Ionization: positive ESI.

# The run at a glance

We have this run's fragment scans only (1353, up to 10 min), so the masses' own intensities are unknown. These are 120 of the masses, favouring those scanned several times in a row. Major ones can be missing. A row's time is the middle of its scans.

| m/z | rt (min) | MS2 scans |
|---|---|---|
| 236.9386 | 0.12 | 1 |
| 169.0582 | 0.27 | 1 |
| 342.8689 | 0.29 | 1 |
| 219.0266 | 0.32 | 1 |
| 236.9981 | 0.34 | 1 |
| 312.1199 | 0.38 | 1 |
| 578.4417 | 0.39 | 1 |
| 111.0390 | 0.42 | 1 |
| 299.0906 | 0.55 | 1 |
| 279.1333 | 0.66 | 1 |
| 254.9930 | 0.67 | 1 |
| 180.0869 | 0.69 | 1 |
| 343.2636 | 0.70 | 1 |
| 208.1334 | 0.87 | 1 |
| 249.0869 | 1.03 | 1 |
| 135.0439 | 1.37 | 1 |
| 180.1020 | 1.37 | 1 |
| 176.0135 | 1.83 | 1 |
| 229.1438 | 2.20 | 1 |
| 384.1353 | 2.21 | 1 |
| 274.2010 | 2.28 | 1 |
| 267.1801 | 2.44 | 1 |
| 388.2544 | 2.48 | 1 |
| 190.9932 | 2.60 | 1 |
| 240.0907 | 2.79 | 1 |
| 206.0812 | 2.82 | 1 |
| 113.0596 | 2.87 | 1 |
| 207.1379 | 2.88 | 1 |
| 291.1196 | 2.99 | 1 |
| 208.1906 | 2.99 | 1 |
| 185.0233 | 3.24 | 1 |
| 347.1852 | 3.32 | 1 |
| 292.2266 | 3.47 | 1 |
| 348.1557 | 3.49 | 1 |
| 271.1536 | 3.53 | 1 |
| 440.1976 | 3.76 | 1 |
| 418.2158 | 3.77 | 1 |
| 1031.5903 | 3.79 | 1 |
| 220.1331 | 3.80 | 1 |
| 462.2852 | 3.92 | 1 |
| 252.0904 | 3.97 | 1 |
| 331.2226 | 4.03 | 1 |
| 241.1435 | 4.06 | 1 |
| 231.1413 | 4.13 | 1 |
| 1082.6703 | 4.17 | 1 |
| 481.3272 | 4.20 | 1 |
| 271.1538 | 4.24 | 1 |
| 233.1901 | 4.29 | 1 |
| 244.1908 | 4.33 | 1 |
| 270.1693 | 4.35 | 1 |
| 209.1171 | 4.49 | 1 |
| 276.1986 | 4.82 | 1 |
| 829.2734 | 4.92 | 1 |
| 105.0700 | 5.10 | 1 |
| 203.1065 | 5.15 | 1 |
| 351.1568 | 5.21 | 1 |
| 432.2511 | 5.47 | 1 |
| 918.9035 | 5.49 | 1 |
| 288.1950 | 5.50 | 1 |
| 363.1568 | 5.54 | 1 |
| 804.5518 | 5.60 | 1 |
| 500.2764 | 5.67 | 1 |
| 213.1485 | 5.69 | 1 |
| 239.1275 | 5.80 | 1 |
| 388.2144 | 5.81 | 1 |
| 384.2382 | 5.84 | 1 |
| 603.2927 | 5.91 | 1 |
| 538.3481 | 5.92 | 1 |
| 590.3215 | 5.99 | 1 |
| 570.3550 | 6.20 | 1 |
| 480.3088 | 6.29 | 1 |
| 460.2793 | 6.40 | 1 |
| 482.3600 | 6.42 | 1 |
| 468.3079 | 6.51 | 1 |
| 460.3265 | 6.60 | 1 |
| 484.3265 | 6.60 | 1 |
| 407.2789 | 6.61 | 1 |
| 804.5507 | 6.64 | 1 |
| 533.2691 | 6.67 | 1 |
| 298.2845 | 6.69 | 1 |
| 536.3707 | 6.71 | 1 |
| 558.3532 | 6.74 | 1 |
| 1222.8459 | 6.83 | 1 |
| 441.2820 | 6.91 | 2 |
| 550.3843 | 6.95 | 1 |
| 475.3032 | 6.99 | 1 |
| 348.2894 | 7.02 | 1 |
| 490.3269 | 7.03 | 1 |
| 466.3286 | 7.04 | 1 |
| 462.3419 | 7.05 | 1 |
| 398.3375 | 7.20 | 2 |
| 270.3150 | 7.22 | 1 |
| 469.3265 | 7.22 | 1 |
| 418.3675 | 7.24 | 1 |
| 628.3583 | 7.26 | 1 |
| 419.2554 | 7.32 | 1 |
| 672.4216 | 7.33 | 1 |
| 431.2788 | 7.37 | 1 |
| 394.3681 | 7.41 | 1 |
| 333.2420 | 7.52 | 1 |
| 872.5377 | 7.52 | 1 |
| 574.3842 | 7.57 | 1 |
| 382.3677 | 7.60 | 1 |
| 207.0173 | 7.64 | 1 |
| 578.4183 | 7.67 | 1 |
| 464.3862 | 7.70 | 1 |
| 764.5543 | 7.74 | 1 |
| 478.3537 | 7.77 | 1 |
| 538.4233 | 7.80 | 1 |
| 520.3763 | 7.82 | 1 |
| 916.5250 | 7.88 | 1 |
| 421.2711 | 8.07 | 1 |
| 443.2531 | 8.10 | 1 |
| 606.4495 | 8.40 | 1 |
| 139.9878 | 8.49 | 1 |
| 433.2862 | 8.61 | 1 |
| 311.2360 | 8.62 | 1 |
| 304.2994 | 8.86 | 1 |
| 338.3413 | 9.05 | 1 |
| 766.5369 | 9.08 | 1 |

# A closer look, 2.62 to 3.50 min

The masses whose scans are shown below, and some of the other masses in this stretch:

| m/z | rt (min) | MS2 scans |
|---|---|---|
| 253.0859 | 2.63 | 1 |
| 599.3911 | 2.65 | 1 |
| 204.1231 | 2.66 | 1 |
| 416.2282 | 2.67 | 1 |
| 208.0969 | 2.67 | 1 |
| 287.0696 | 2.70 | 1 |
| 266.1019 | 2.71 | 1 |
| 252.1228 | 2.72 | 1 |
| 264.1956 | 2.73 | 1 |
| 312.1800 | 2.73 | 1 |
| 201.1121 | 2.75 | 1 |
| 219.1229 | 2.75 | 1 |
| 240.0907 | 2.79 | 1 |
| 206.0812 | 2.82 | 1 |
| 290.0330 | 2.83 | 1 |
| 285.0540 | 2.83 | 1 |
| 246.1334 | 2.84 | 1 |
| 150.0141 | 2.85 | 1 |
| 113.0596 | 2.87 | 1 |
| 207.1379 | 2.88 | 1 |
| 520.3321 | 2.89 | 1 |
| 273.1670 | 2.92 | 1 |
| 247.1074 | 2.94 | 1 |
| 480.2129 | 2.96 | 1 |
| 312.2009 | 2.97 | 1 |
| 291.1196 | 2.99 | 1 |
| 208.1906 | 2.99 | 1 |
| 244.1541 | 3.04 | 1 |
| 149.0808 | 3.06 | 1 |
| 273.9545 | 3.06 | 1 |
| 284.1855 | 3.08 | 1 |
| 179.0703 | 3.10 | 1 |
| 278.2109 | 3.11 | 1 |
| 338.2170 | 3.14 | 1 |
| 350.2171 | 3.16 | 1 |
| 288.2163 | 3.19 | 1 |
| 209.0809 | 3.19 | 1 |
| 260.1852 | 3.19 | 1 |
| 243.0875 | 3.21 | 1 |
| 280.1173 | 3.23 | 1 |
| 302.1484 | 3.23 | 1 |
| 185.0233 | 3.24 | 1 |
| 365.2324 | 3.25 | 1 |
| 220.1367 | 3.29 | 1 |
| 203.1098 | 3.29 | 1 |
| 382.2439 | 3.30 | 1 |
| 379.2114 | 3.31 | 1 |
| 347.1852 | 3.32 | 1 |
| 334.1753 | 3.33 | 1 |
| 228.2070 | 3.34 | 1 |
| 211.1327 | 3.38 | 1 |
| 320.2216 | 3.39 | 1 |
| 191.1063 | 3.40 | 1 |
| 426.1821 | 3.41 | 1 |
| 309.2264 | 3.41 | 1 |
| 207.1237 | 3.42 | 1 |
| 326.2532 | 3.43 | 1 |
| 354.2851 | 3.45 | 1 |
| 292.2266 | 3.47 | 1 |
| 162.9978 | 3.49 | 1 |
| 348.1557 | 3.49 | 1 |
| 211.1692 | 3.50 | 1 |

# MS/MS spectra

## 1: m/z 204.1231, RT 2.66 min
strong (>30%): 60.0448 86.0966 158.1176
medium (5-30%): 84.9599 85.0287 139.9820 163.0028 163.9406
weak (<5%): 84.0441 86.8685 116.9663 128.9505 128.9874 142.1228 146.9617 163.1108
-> The ion is C9H18NO4+. Estimated probability 1.00. Likely class: Carboxylic acids and derivatives.
Assigned peaks: 158.1176 C8H16NO2+ (loss of CH2O2) | 86.0966 C5H12N+ (loss of C4H6O4) | 85.0287 C4H5O2+ (loss of C5H13NO2) | 60.0448 C2H6NO+ (loss of C7H12O3)

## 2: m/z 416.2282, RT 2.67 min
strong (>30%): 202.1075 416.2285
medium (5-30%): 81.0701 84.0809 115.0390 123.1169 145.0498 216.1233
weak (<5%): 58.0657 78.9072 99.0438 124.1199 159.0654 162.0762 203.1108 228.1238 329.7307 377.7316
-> Likely formula C20H33NO8 ([M+H]+, ion C20H34NO8+). Estimated probability 0.95.
Assigned peaks: 416.2285 C20H34NO8+ (precursor) | 216.1233 C10H18NO4+ | 202.1075 C9H16NO4+ | 162.0762 C6H12NO4+ | 145.0498 C6H9O4+ | 123.1169 C9H15+ | 115.0390 C5H7O3+ | 84.0809 C5H10N+ | 81.0701 C6H9+
Possible structures for C20H33NO8 [M+H]+ (probability): COC(=O)CCC(=O)OC1CC(C)(C)N(CCOC(=O)CCC(=O)O)C(C)(C)C1 (in silico) (21%) | other (79%)

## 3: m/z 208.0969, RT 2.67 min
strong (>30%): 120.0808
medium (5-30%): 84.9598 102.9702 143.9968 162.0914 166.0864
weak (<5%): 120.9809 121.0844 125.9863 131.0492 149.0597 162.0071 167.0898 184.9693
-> [M+H]+ of C11H13NO3: N-acetylphenylalanine, CC(=O)NC(Cc1ccccc1)C(=O)O. Estimated probability 0.93.
Assigned peaks: 166.0864 C9H12NO2+ (loss of C2H2O) | 162.0914 C10H12NO+ (loss of CH2O2) | 120.0808 C8H10N+ phenylalanine immonium
Possible structures for C11H13NO3 [M+H]+ (probability): N-acetylphenylalanine, CC(=O)NC(Cc1ccccc1)C(=O)O (93%) | other (7%)

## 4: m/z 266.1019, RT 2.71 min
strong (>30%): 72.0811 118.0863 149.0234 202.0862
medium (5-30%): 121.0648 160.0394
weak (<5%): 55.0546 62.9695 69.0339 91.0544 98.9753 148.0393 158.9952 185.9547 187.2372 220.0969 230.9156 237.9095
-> Likely formula C13H15NO5 ([M+H]+, ion C13H16NO5+). Estimated probability 1.00.
Assigned peaks: 220.0969 C12H14NO3+ (loss of CH2O2) | 202.0862 C12H12NO2+ (loss of CH2O2 + H2O) | 160.0394 C9H6NO2+ (loss of C4H10O3) | 149.0234 C8H5O3+ (loss of C5H11NO2) | 148.0393 C8H6NO2+ (loss of C5H10O3) | 121.0648 C8H9O+ (loss of C5H7NO4) | 118.0863 C5H12NO2+ (loss of C8H4O3) | 72.0811 C4H10N+ (loss of C9H6O5)
Possible structures for C13H15NO5 [M+H]+ (probability): 2-(1-carboxybutylcarbamoyl)benzoic acid, CCCC(NC(=O)c1ccccc1C(=O)O)C(=O)O (18%) | 2-[(1-carboxy-2-methylpropyl)carbamoyl]benzoic acid, CC(C)C(NC(=O)c1ccccc1C(=O)O)C(=O)O (10%) | other (72%)

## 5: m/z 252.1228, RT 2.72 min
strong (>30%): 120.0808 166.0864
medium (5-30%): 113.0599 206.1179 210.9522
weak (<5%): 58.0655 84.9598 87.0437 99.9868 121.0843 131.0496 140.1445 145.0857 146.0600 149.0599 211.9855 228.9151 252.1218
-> Likely formula C13H17NO4 ([M+H]+, ion C13H18NO4+). Estimated probability 0.97. Likely class: Carboxylic acids and derivatives.
Assigned peaks: 252.1218 C13H18NO4+ (precursor) | 206.1179 C12H16NO2+ (loss of CH2O2) | 166.0864 C9H12NO2+ (loss of C4H6O2) | 145.0857 C7H13O3+ (loss of C6H5NO) | 120.0808 C8H10N+ (loss of C5H8O4) | 113.0599 C6H9O2+ (loss of C7H9NO2)

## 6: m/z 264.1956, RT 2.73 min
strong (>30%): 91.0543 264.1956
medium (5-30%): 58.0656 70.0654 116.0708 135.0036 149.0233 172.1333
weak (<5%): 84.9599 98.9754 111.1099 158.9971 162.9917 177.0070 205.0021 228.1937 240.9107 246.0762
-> The ion is C16H26NO2+. Estimated probability 0.99.
Assigned peaks: 264.1956 C16H26NO2+ (precursor) | 172.1333 C9H18NO2+ (loss of C7H8) | 116.0708 C5H10NO2+ (loss of C11H16) | 91.0543 C7H7+ (loss of C9H19NO2) | 70.0654 C4H8N+ (loss of C12H18O2) | 58.0656 C3H8N+
Possible structures for C16H26NO2 [M]+ (probability): CCCCOC(=O)CC[N+](C)(C)Cc1ccccc1 (in silico) (14%) | CCCCOC(=O)C(C)[N+](C)(C)Cc1ccccc1 (in silico) (4%) | other (82%)

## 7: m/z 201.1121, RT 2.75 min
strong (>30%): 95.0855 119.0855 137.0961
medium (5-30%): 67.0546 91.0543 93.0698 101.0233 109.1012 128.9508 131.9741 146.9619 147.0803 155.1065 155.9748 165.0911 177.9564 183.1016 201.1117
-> The ion is C10H17O4+. Estimated probability 1.00.
Assigned peaks: 201.1117 C10H17O4+ (precursor) | 183.1016 C10H15O3+ (loss of H2O) | 165.0911 C10H13O2+ (loss of 2 H2O) | 155.1065 C9H15O2+ (loss of CH2O2) | 147.0803 C10H11O+ (loss of 3 H2O) | 137.0961 C9H13O+ (loss of CH2O2 + H2O) | 119.0855 C9H11+ | 109.1012 C8H13+ (loss of C2H4O4) | 101.0233 C4H5O3+ (loss of C6H12O) | 95.0855 C7H11+ (loss of C3H6O4) | 93.0698 C7H9+ (loss of C3H8O4) | 91.0543 C7H7+ | 67.0546 C5H7+ (loss of C5H10O4)

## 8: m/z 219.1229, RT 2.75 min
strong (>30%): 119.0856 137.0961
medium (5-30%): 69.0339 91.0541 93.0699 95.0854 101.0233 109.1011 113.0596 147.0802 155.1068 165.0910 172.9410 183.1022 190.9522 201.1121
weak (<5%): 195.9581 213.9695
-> [M+H]+ of C10H18O5; a weak lead is 4-hydroxydecanedioic acid, O=C(O)CCCCCC(O)CCC(=O)O or something close to it. Estimated probability 0.67.
Assigned peaks: 201.1121 C10H17O4+ (loss of H2O) | 183.1022 C10H15O3+ (loss of 2 H2O) | 165.0910 C10H13O2+ (loss of 3 H2O) | 155.1068 C9H15O2+ (loss of CH2O2 + H2O) | 147.0802 C10H11O+ | 137.0961 C9H13O+ | 119.0856 C9H11+ | 113.0596 C6H9O2+ (loss of C4H10O3) | 109.1011 C8H13+ (loss of C2H6O5) | 101.0233 C4H5O3+ (loss of C6H14O2) | 95.0854 C7H11+ (loss of C3H8O5) | 93.0699 C7H9+ | 91.0541 C7H7+ | 69.0339 C4H5O+ (loss of C6H14O4)

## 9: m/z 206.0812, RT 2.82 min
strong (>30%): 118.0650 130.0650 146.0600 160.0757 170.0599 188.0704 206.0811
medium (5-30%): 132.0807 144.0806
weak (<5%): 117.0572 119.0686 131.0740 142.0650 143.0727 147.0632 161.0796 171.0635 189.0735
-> C11H11NO3, seen as [M+H]+. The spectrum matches Indolelactic acid, O=C(O)C(O)Cc1c[nH]c2ccccc12 (MSI level 2).
Assigned peaks: 206.0811 C11H12NO3+ (precursor) | 188.0704 C11H10NO2+ (loss of H2O) | 170.0599 C11H8NO+ (loss of 2 H2O) | 160.0757 C10H10NO+ (loss of CH2O2) | 146.0600 C9H8NO+ (loss of C2H4O2) | 144.0806 C10H10N+ (loss of CH2O3) | 142.0650 C10H8N+ (loss of CH2O2 + H2O) | 132.0807 C9H10N+ (*Cc1c[nH]c2ccccc12) | 130.0650 C9H8N+ indolylmethyl (quinolinium) | 118.0650 C8H8N+ (*c1c[nH]c2ccccc12)

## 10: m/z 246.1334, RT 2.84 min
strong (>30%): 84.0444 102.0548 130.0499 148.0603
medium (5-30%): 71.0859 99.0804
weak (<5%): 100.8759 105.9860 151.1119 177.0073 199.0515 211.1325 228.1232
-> Glu-C6:0, C11H19NO5, [M+H]+, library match (level 2). SMILES CCCCCC(=O)NC(CCC(=O)O)C(=O)O.
Assigned peaks: 148.0603 C5H10NO4+ (*NC(CCC(=O)O)C(=O)O) | 130.0499 C5H8NO3+ (loss of C6H12O2) | 102.0548 C4H8NO2+ (loss of C7H12O3) | 99.0804 C6H11O+ (*C(=O)CCCCC) | 84.0444 C4H6NO+ (loss of C7H14O4)

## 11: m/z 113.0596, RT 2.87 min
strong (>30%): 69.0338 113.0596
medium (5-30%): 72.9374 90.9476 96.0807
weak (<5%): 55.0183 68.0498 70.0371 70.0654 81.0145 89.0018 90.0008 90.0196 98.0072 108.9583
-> The ion is C6H9O2+. Estimated probability 0.98.
Assigned peaks: 113.0596 C6H9O2+ (precursor) | 69.0338 C4H5O+ (loss of C2H4O)
Possible structures for C6H10O3 [M+H-H2O]+ (probability): (Hydroxyethyl)methacrylate, C=C(C)C(=O)OCCO (46%) | other (54%)

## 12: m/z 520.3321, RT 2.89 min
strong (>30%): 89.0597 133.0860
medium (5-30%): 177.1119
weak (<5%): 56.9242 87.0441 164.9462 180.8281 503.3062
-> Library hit: undecaethylene glycol; C22H46O12; [M+NH4]+; C(COCCOCCOCCOCCOCCOCCO)OCCOCCOCCOCCO.
Assigned peaks: 503.3062 C22H47O12+ (loss of NH3) | 177.1119 C8H17O4+ (*CCOCCOCCOCCO) | 133.0860 C6H13O3+ (*CCOCCOCCO) | 89.0597 C4H9O2+ (*CCOCCO) | 87.0441 C4H7O2+

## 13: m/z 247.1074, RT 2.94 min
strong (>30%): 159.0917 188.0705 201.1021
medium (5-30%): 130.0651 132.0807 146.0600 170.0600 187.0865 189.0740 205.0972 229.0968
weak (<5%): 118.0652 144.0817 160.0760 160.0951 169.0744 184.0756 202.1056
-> [M+H]+, C13H14N2O3, CC(=O)NC(Cc1c[nH]c2ccccc12)C(=O)O, N-Acetyltryptophan [level 2].
Assigned peaks: 229.0968 C13H13N2O2+ (loss of H2O) | 205.0972 C11H13N2O2+ (loss of C2H2O) | 201.1021 C12H13N2O+ (loss of CH2O2) | 188.0705 C11H10NO2+ (*C(Cc1c[nH]c2ccccc12)C(=O)O) | 187.0865 C11H11N2O+ (loss of C2H4O2) | 184.0756 C12H10NO+ (loss of CH5NO2) | 170.0600 C11H8NO+ (loss of C2H7NO2) | 160.0760 C10H10NO+ (loss of C3H5NO2) | 159.0917 C10H11N2+ tryptophan immonium | 146.0600 C9H8NO+ (loss of C4H7NO2) | 144.0817 C10H10N+ (loss of C3H5NO3) | 132.0807 C9H10N+ (*Cc1c[nH]c2ccccc12) | 130.0651 C9H8N+ indolylmethyl (quinolinium) | 118.0652 C8H8N+ (*c1c[nH]c2ccccc12)

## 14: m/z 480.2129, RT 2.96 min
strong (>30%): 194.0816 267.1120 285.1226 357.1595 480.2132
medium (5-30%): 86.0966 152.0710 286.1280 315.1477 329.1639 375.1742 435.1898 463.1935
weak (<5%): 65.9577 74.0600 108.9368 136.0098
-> Likely formula C26H29N3O6 ([M+H]+, ion C26H30N3O6+). Estimated probability 0.92.
Assigned peaks: 480.2132 C26H30N3O6+ (precursor) | 435.1898 C25H27N2O5+ (loss of CH3NO) | 357.1595 C23H21N2O2+ (loss of C3H9NO4) | 329.1639 C22H21N2O+ (loss of C4H9NO5) | 315.1477 C21H19N2O+ (loss of C5H11NO5) | 285.1226 C16H17N2O3+ (loss of C10H13NO3) | 267.1120 C16H15N2O2+ | 194.0816 C10H12NO3+ | 152.0710 C8H10NO2+ | 86.0966 C5H12N+ | 74.0600 C3H8NO+
Possible structures for C26H29N3O6 [M+H]+ (probability): C=CC1=C(C)C(=Cc2[nH]c(Cc3[nH]c(C=O)c(C)c3CCC(=O)O)c(CCC(=O)O)c2C)NC1=O (11%) | C=CC1=C(C)C(=O)NC1=Cc1[nH]c(Cc2[nH]c(C=O)c(C)c2CCC(=O)O)c(CCC(=O)O)c1C (9%) | other (80%)

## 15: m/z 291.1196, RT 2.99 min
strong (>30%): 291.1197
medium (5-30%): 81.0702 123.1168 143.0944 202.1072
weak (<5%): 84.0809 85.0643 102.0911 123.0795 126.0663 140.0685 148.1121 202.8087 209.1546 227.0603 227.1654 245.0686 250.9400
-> Low-mass fragments fit 126.0663 C5H8N3O+, 123.1168 C9H15+, 84.0809 C5H10N+, 81.0702 C6H9+. Commonly read as 84.0809 (lysine or pipecolate immonium), though other structures fit.

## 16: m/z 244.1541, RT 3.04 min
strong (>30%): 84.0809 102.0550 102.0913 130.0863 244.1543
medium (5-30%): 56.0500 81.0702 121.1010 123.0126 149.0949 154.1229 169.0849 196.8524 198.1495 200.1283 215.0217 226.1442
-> The ion is C12H22NO4+. Estimated probability 1.00.
Assigned peaks: 244.1543 C12H22NO4+ (precursor) | 226.1442 C12H20NO3+ (loss of H2O) | 200.1283 C10H18NO3+ (loss of C2H4O) | 198.1495 C11H20NO2+ (loss of CH2O2) | 154.1229 C9H16NO+ (loss of C3H6O3) | 130.0863 C6H12NO2+ (loss of C6H10O2) | 121.1010 C9H13+ (loss of C3H9NO4) | 102.0913 C5H12NO+ (loss of C7H10O3) | 102.0550 C4H8NO2+ (loss of C8H14O2) | 84.0809 C5H10N+ (loss of C7H12O4) | 81.0702 C6H9+ (loss of C6H13NO4) | 56.0500 C3H6N+ (loss of C9H16O4)

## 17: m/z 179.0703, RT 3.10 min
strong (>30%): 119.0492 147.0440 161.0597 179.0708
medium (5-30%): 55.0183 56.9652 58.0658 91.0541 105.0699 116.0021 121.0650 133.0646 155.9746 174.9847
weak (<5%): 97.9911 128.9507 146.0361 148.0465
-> Putatively Coniferyl aldehyde (C10H10O3, [M+H]+): COc1cc(C=CC=O)ccc1O.
Assigned peaks: 179.0708 C10H11O3+ (precursor) | 161.0597 C10H9O2+ (loss of H2O) | 147.0440 C9H7O2+ coumaroyl acylium | 133.0646 C9H9O+ (loss of CH2O2) | 121.0650 C8H9O+ (loss of C2H2O2) | 119.0492 C8H7O+ (loss of C2H4O2) | 105.0699 C8H9+ (loss of C2H2O3) | 91.0541 C7H7+ benzyl/tropylium | 55.0183 C3H3O+ (loss of C7H8O2)

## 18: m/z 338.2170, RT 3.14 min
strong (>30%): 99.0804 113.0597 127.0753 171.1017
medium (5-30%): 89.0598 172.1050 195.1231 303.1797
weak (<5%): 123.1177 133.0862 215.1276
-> Likely formula C15H28O7 ([M+NH4]+, ion C15H32NO7+). Estimated probability 0.98.
Assigned peaks: 303.1797 C15H27O6+ (loss of H2O + NH3) | 195.1231 C8H19O5+ (loss of C7H13NO2) | 171.1017 C9H15O3+ | 127.0753 C7H11O2+ | 113.0597 C6H9O2+ | 99.0804 C6H11O+ | 89.0598 C4H9O2+
Possible structures for C15H28O7 [M+NH4]+ (probability): CC(=O)CCCCC(=O)OCCOCCOCCOCCO (in silico) (14%) | CC(=O)CCC(C)C(=O)OCCOCCOCCOCCO (in silico) (10%) | other (76%)

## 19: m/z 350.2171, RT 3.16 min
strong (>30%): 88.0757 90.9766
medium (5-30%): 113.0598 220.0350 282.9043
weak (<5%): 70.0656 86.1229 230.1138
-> Low-mass fragments fit 113.0598 C6H9O2+, 88.0757 C4H10NO+.

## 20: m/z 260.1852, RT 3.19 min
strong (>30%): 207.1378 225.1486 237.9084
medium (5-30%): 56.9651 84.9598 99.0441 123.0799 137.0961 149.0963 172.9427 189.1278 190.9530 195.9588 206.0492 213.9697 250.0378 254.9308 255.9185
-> Likely formula C13H22O4 ([M+NH4]+, ion C13H26NO4+). Estimated probability 0.98.
Assigned peaks: 225.1486 C13H21O3+ (loss of H2O + NH3) | 207.1378 C13H19O2+ (loss of 2 H2O + NH3) | 189.1278 C13H17O+ | 149.0963 C10H13O+ | 137.0961 C9H13O+ | 123.0799 C8H11O+ | 99.0441 C5H7O2+ (loss of C8H19NO2)

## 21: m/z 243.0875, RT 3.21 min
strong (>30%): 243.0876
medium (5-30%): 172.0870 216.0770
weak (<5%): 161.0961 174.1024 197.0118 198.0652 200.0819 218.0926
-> [M+H]+ of C12H10N4O2: lumichrome, Cc1cc2nc3[nH]c(=O)[nH]c(=O)c3nc2cc1C. Estimated probability 0.95.
Assigned peaks: 243.0876 C12H11N4O2+ (precursor) | 216.0770 C11H10N3O2+ (loss of HCN) | 200.0819 C11H10N3O+ (loss of HNCO) | 172.0870 C10H10N3+ (loss of C2HNO2)
Possible structures for C12H10N4O2 [M+H]+ (probability): lumichrome, Cc1cc2nc3[nH]c(=O)[nH]c(=O)c3nc2cc1C (95%) | other (5%)

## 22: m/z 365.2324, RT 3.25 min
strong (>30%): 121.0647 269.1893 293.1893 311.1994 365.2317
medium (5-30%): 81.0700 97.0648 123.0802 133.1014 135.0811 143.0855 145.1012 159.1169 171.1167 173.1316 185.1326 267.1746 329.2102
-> Likely formula C21H32O5 ([M+H]+, ion C21H33O5+). Estimated probability 0.95.
Assigned peaks: 365.2317 C21H33O5+ (precursor) | 329.2102 C21H29O3+ (loss of 2 H2O) | 311.1994 C21H27O2+ (loss of 3 H2O) | 293.1893 C21H25O+ | 269.1893 C19H25O+ | 267.1746 C19H23O+ | 185.1326 C14H17+ (loss of C7H16O5) | 173.1316 C13H17+ (loss of C8H16O5) | 171.1167 C13H15+ (loss of C8H18O5) | 159.1169 C12H15+ | 145.1012 C11H13+ | 143.0855 C11H11+ | 135.0811 C9H11O+ | 133.1014 C10H13+ | 123.0802 C8H11O+ | 121.0647 C8H9O+ | 97.0648 C6H9O+ | 81.0700 C6H9+
Possible structures for C21H32O5 [M+H]+ (probability): 20alpha-Dihydrocortisol, CC12CCC(=O)C=C1CCC1C2C(O)CC2(C)C1CCC2(O)C(O)CO (46%) | CC12C(=CC(=O)CC1O)CCC1C2CCC2(C)C1CCC2(O)C(O)CO (8%) | other (46%)

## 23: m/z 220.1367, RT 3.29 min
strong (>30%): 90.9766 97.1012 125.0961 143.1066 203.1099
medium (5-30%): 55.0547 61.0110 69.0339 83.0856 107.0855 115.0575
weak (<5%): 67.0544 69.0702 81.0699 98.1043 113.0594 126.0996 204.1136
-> The ion is C10H22NO2S+. Estimated probability 0.96. Likely class: Lactones.
Assigned peaks: 203.1099 C10H19O2S+ (loss of NH3) | 143.1066 C8H15O2+ (loss of C2H7NS) | 125.0961 C8H13O+ | 115.0575 C6H11S+ (loss of C4H11NO2) | 107.0855 C8H11+ | 97.1012 C7H13+ (loss of C3H9NO2S) | 83.0856 C6H11+ (loss of C4H11NO2S) | 69.0339 C4H5O+ | 67.0544 C5H7+ | 61.0110 C2H5S+ (loss of C8H17NO2) | 55.0547 C4H7+ (loss of C6H15NO2S)

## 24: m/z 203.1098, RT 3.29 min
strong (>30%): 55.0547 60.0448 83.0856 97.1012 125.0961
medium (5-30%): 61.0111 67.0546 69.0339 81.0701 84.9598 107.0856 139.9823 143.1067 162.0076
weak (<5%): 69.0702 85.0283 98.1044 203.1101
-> The ion is C10H19O2S+. Estimated probability 0.98.
Assigned peaks: 203.1101 C10H19O2S+ (precursor) | 143.1067 C8H15O2+ (loss of C2H4S) | 125.0961 C8H13O+ (loss of C2H6OS) | 107.0856 C8H11+ | 97.1012 C7H13+ (loss of C3H6O2S) | 83.0856 C6H11+ (loss of C4H8O2S) | 81.0701 C6H9+ (loss of C4H10O2S) | 69.0702 C5H9+ (loss of C5H10O2S) | 69.0339 C4H5O+ (loss of C6H14OS) | 67.0546 C5H7+ (loss of C5H12O2S) | 61.0111 C2H5S+ (loss of C8H14O2) | 55.0547 C4H7+ (loss of C6H12O2S)

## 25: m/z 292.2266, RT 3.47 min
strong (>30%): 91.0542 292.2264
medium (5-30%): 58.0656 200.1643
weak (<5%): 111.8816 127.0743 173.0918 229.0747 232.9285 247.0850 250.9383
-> Likely formula C18H30NO2 ([M]+, ion C18H30NO2+). Estimated probability 0.91.
Assigned peaks: 292.2264 C18H30NO2+ (precursor) | 200.1643 C11H22NO2+ (loss of C7H8) | 91.0542 C7H7+ | 58.0656 C3H8N+
Possible structures for C18H30NO2 [M]+ (probability): C[N+](C)(CCCCCCCCC(=O)O)Cc1ccccc1 (in silico) (13%) | other (87%)

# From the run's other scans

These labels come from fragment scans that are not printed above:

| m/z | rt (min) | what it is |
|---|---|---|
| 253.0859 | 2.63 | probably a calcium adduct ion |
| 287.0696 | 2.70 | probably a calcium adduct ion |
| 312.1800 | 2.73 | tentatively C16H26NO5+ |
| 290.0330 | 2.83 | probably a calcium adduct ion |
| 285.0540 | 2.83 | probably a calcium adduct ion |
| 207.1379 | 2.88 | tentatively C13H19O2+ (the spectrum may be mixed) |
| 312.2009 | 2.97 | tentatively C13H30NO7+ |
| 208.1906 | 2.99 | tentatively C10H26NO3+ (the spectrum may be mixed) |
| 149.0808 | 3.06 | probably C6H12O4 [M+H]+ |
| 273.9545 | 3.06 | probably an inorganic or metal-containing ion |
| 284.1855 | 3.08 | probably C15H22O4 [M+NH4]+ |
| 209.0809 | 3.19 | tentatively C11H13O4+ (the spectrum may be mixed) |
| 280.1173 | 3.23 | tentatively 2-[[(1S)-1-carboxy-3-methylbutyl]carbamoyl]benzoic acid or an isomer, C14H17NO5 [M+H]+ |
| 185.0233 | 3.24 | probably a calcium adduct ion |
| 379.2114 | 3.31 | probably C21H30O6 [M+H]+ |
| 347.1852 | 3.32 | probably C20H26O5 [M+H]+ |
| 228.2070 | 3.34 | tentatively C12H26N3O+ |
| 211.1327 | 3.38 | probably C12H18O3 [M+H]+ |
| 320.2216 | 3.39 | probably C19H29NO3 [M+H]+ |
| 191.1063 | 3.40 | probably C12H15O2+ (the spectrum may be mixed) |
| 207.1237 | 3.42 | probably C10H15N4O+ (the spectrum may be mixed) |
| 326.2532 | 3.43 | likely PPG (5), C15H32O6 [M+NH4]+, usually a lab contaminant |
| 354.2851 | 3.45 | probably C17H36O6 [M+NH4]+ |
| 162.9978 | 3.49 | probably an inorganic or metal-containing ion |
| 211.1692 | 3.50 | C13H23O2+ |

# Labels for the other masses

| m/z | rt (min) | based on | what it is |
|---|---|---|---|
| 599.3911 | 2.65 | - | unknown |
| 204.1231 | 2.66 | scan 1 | C9H18NO4+ |
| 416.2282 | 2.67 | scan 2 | probably C20H33NO8 [M+H]+ |
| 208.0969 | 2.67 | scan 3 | N-acetylphenylalanine, C11H13NO3 [M+H]+ |
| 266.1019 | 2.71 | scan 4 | probably C13H15NO5 [M+H]+ |
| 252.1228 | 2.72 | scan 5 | probably C13H17NO4 [M+H]+ |
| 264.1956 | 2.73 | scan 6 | C16H26NO2+ |
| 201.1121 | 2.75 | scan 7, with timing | probably [M+H-H2O]+ of the molecule that gives 219.1229 (tentatively 4-hydroxydecanedioic acid or an isomer) |
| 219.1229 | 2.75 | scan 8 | tentatively 4-hydroxydecanedioic acid or an isomer, C10H18O5 [M+H]+ |
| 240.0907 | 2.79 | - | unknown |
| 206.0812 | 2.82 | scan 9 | putatively Indolelactic acid, C11H11NO3 [M+H]+ |
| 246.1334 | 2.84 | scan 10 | putatively Glu-C6:0, C11H19NO5 [M+H]+ |
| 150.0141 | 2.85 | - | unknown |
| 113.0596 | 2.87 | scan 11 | C6H9O2+ |
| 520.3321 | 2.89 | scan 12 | putatively undecaethylene glycol, C22H46O12 [M+NH4]+, usually a lab contaminant |
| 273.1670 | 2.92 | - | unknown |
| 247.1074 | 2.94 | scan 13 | putatively N-Acetyltryptophan, C13H14N2O3 [M+H]+ |
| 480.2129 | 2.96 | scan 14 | probably C26H29N3O6 [M+H]+ |
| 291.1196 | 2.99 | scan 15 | unknown |
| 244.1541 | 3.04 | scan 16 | C12H22NO4+ |
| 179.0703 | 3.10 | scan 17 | putatively Coniferyl aldehyde, C10H10O3 [M+H]+ |
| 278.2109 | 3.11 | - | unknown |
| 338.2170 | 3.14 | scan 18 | probably C15H28O7 [M+NH4]+ |
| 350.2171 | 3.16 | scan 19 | unknown |
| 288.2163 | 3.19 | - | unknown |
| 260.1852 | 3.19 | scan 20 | probably C13H22O4 [M+NH4]+ |
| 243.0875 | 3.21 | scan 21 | lumichrome, C12H10N4O2 [M+H]+ |
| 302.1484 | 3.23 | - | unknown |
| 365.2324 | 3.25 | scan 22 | probably C21H32O5 [M+H]+ |
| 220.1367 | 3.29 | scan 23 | C10H22NO2S+ |
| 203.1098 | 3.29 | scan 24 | C10H19O2S+ |
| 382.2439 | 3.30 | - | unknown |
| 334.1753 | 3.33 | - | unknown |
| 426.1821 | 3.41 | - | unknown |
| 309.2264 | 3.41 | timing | probably [M+H]+ of the molecule that gives 326.2532 (likely PPG (5)), usually a lab contaminant |
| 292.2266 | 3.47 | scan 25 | probably C18H30NO2 [M]+ |
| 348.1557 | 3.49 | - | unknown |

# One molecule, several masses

- At 2.75 min, 2 masses probably come from one molecule, tentatively 4-hydroxydecanedioic acid or an isomer (C10H18O5): 219.1229 [M+H]+ and 201.1121 [M+H-H2O]+.
- At 3.43 min, 2 masses probably come from one molecule, likely PPG (5) (C15H32O6), usually a lab contaminant: 326.2532 [M+NH4]+ and 309.2264 [M+H]+.